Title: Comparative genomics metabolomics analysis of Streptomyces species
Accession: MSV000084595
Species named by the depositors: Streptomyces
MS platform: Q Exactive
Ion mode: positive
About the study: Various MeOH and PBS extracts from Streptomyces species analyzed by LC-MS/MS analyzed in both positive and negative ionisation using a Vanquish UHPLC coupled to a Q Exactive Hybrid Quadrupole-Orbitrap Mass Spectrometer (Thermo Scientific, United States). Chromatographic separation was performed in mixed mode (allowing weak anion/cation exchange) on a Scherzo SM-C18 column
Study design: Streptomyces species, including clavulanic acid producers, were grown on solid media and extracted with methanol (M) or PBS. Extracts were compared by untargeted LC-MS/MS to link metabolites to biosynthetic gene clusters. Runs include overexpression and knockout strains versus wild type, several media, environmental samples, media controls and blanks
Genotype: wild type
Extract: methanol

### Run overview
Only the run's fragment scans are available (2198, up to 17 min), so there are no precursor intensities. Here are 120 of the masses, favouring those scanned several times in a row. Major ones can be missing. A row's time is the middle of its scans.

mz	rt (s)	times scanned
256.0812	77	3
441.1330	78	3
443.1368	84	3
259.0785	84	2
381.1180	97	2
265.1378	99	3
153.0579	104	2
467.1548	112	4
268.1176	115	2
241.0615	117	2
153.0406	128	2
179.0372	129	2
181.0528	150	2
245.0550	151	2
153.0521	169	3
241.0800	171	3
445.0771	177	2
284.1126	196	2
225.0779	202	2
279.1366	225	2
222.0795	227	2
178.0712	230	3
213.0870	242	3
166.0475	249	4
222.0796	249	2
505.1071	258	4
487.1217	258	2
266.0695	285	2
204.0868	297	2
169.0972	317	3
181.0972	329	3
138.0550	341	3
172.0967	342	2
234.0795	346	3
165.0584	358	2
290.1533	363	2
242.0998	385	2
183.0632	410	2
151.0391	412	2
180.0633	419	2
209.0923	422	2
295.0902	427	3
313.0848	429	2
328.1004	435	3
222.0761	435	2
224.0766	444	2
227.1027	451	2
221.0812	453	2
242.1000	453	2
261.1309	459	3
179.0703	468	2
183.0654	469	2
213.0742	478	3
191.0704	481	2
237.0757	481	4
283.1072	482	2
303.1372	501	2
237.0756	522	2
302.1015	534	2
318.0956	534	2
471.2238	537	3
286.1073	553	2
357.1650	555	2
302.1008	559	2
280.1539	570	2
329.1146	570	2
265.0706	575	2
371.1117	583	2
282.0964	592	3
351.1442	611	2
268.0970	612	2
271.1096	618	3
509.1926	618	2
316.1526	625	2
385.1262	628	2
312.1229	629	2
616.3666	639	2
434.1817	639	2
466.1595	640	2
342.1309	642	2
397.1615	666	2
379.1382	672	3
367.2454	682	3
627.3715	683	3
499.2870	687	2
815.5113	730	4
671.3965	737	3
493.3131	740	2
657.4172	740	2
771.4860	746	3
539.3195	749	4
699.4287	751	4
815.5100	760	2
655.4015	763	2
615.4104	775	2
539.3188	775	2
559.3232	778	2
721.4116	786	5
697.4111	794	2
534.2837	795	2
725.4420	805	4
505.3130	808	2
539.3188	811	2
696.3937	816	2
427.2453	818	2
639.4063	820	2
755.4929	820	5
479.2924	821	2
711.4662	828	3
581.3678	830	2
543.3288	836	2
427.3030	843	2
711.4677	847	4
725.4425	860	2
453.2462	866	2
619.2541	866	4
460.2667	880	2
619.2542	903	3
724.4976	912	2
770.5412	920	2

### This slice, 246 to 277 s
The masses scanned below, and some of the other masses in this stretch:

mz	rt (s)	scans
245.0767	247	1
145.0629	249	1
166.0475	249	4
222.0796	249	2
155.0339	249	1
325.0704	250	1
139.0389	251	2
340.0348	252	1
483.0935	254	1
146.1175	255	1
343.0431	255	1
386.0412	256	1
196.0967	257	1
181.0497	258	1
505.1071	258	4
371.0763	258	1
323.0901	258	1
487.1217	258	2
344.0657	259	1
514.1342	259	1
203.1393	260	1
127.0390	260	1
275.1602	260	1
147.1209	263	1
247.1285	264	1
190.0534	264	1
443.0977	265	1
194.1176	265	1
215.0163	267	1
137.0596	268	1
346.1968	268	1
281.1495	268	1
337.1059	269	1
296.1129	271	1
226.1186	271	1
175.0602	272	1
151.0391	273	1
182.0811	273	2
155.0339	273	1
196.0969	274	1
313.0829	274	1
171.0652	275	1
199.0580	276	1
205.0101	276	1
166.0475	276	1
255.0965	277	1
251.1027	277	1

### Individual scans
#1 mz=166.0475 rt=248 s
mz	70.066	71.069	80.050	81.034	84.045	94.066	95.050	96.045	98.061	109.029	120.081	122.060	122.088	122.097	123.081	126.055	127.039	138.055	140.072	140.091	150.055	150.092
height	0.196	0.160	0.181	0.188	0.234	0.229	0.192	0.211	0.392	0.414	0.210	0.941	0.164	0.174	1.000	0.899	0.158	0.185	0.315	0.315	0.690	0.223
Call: Ion formula C6H9NNaO3+; adduct and structure open. This ion alone may not settle the call.

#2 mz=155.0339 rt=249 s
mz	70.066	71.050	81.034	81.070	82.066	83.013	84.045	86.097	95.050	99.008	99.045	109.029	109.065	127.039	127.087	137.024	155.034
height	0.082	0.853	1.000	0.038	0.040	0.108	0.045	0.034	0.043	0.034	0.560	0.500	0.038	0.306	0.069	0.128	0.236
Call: Losses: H2O (water) to 137.024, CO (carbon monoxide) to 127.039, CH2O2 (formic acid (or H2O + CO)) to 109.029. patulin, C7H6O4, [M+H]+, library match (level 2). SMILES C1(O)OCC=C2OC(=O)C=C21. (Pyrans)

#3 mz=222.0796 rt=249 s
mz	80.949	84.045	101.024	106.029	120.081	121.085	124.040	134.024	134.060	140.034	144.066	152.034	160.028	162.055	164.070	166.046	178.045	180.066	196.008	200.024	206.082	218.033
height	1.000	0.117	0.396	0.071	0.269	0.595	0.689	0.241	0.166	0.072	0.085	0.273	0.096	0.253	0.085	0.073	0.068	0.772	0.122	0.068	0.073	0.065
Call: Ion formula C8H16NO4S+; adduct and structure open. A better scan would help confirm this. Much of the strong signal is not assigned to this ion.

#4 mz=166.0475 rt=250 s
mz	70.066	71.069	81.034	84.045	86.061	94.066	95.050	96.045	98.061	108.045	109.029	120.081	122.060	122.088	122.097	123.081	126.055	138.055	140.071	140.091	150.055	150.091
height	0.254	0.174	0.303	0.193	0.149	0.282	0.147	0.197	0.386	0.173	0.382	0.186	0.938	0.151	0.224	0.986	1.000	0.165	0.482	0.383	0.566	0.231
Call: Best ion formula, uncertain: C6H9NNaO3+. This ion alone may not settle the call.

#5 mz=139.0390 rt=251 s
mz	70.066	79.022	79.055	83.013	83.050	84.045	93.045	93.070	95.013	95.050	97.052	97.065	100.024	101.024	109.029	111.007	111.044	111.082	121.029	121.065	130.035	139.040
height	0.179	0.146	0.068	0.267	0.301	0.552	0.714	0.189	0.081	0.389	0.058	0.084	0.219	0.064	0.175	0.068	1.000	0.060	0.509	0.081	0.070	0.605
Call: Neutral losses: H2O to 121.029, CO to 111.044, CH2O to 109.029, CO2 to 95.050. By mass alone: 111.044 C6H7O2+, 95.050 C6H7O+, 93.045 C5H5N2+, 83.050 C5H7O+, 83.013 C4H3O2+. Formula: undetermined. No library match.

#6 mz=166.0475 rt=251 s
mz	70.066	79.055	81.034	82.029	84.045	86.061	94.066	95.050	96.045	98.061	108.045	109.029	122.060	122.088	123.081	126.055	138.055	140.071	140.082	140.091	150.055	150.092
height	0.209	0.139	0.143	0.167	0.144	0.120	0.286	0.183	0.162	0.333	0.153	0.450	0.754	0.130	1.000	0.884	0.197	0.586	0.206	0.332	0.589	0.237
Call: Best ion formula, uncertain: C6H9NNaO3+. This ion alone may not settle the call.

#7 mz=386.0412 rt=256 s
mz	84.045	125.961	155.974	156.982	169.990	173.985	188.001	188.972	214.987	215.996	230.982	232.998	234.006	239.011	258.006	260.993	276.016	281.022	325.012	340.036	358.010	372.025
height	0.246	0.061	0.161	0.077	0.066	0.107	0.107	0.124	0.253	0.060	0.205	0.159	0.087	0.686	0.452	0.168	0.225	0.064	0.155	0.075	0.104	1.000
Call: Neutral losses: C2H4 to 358.010. By mass alone: 84.045 C4H6NO+. Formula: undetermined. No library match.

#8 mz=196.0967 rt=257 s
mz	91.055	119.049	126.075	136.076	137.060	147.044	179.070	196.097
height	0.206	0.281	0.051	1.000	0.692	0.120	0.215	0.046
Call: Losses: H3N (ammonia) to 179.070. Diagnostic: 136.076 tyrosine immonium, 91.055 benzyl/tropylium. Level 2: Tyrosine methyl ester | C10H13NO3 | [M+H]+ | COC(=O)C(N)Cc1ccc(O)cc1. Compound class: Carboxylic acids and derivatives.

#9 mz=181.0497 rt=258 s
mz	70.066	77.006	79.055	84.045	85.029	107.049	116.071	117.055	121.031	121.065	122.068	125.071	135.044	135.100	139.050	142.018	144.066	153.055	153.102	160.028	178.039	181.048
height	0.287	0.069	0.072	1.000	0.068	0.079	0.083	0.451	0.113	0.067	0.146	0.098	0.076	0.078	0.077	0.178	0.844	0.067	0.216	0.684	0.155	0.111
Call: By mass alone: 139.050 C6H7N2O2+, 117.055 C5H9O3+, 116.071 C5H10NO2+, 107.049 C7H7O+, 79.055 C6H7+. Formula: undetermined. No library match.

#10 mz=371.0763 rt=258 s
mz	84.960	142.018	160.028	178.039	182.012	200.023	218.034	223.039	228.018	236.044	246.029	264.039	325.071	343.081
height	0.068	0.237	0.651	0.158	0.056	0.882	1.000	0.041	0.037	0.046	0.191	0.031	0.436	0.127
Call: Neutral losses: CO to 343.081, CH2O2 to 325.071. Formula: undetermined. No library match.

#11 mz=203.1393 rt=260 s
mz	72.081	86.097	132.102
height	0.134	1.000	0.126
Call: Assigned ions: 86.097 C5H12N+, 72.081 C4H10N+. Ion C9H19N2O3+, likely [M+H]+ of C9H18N2O3; structure open. Likely class: Carboxylic acids and derivatives.
Possible structures for C9H18N2O3 [M+H]+ (probability): 29% Ala-Ile, CCC(C)C(NC(=O)C(C)N)C(=O)O; 11% Leu-ala, CC(C)CC(N)C(=O)NC(C)C(=O)O; 7% Ala-Leu, CC(C)CC(NC(=O)C(C)N)C(=O)O; 53% something else

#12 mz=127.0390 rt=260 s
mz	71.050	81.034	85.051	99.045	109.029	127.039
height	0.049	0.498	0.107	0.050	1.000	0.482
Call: Ion formula C6H7O3+; adduct and structure open.

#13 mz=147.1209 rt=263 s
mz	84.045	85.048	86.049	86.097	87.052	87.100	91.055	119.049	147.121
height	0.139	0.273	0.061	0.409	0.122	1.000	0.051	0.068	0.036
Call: Neutral losses: C2H4O2 to 87.100. Ion formula C7H16NO2+; adduct and structure open. The selected precursor is its M+1 isotope peak.

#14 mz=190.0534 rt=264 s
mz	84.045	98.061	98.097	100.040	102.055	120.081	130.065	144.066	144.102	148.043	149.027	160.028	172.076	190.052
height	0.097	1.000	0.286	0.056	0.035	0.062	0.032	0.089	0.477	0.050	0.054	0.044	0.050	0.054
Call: Fragment formulas: 144.066 C6H10NO3+, 98.097 C6H12N+, 98.061 C5H8NO+, 84.045 C4H6NO+. Ion C7H12NO3S+, likely [M+H]+ of C7H11NO3S; structure open.

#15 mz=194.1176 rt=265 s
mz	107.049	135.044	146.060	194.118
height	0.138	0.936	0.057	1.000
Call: Assigned product ions: 146.060 C9H8NO+, 135.044 C8H7O2+, 107.049 C7H7O+. Ion formula C11H16NO2+; adduct and structure open.

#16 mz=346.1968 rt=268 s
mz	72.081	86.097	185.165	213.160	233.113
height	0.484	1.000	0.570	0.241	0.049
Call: Fragments: 185.165 C10H21N2O+, 86.097 C5H12N+. Ion C15H28N3O6+, likely [M+H]+ of C15H27N3O6; structure open. Likely class: Polypeptides.

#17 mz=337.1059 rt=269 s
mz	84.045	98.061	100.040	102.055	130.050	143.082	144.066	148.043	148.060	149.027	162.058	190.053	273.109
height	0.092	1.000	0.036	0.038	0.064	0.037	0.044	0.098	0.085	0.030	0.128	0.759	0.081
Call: Ion C12H21N2O7S+, likely [M+H]+ of C12H20N2O7S; structure open. Likely class: Carboxylic acids and derivatives. A better scan would help confirm this.
Possible structures for C12H20N2O7S [M+H]+ (probability): 16% NC(CCCC(=O)NC(CSCCC(=O)O)C(=O)O)C(=O)O (in silico); 84% something else

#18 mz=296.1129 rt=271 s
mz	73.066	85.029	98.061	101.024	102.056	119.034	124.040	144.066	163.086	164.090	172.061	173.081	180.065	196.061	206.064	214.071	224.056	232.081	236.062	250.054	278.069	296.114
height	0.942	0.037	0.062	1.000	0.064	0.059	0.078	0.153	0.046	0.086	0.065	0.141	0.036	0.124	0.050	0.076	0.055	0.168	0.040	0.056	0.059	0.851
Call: Peaks explained: 232.081 C9H14NO6+, 101.024 C4H5O3+, 73.066 C4H9O+. Ion C14H18NO6+, likely [M+H]+ of C14H17NO6; structure open.

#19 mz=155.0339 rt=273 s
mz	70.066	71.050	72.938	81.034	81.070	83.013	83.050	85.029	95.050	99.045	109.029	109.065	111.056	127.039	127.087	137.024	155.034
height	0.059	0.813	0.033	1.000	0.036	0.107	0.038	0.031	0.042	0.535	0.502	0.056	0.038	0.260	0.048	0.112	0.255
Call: Assigned product ions: 109.029 C6H5O2+, 99.045 C5H7O2+, 81.034 C5H5O+, 71.050 C4H7O+. patulin, C7H6O4, [M+H]+, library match (level 2). SMILES O=C1C=C2C(=CCOC2O)O1. Belongs to Pyrans.

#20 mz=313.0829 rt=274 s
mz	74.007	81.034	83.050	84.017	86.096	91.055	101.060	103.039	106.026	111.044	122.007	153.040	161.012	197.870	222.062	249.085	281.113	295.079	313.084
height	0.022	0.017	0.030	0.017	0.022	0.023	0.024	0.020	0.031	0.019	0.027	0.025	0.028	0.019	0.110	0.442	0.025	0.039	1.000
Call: Best ion formula, uncertain: C11H18N2NaO5S+. This ion alone may not settle the call.

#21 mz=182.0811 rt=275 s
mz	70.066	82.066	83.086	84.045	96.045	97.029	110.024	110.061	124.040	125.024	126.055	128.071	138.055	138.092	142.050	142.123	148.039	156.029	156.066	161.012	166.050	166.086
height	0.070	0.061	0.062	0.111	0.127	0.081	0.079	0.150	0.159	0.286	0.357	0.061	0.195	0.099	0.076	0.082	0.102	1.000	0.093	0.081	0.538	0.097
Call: Assigned ions: 166.050 C8H8NO3+, 138.055 C7H8NO2+, 126.055 C6H8NO2+, 125.024 C6H5O3+, 124.040 C6H6NO2+, 110.061 C6H8NO+. Ion C9H12NO3+, likely [M+H]+ of C9H11NO3; structure open.

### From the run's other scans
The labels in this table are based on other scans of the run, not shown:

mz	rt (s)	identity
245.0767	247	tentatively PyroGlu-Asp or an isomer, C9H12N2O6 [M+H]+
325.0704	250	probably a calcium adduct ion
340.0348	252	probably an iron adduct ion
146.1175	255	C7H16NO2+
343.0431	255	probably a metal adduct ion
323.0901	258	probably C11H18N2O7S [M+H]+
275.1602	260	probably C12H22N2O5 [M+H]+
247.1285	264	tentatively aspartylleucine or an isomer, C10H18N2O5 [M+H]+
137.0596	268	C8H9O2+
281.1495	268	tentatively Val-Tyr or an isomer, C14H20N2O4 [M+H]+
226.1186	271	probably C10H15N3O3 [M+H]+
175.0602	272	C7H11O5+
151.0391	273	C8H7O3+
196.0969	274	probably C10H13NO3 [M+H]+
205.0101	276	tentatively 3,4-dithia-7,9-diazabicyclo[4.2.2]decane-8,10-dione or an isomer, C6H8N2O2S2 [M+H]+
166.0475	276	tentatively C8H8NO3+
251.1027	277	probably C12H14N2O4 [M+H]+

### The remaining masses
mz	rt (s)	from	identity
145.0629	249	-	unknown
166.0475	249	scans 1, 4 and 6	probably C6H9NNaO3+
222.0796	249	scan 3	probably C8H16NO4S+ (the spectrum may be mixed)
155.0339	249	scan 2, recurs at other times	putatively patulin, C7H6O4 [M+H]+ (perhaps background, or a peak's tail)
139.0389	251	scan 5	unknown
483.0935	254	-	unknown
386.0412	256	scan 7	unknown
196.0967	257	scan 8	putatively Tyrosine methyl ester, C10H13NO3 [M+H]+
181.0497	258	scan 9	unknown
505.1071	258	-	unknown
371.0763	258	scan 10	unknown
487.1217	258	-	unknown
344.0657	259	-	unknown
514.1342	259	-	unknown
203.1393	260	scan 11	probably C9H18N2O3 [M+H]+
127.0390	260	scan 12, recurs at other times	C6H7O3+ (perhaps background, or a peak's tail)
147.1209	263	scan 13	perhaps an isotope peak of C7H16NO2+
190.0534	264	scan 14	probably C7H11NO3S [M+H]+
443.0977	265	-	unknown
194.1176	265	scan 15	C11H16NO2+
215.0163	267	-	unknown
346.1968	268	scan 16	probably C15H27N3O6 [M+H]+
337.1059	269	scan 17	probably C12H20N2O7S [M+H]+
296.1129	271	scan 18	probably C14H17NO6 [M+H]+
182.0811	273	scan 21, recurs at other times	probably C9H11NO3 [M+H]+ (perhaps background, or a peak's tail)
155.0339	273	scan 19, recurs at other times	putatively patulin, C7H6O4 [M+H]+ (perhaps background, or a peak's tail)
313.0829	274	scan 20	tentatively C11H18N2NaO5S+
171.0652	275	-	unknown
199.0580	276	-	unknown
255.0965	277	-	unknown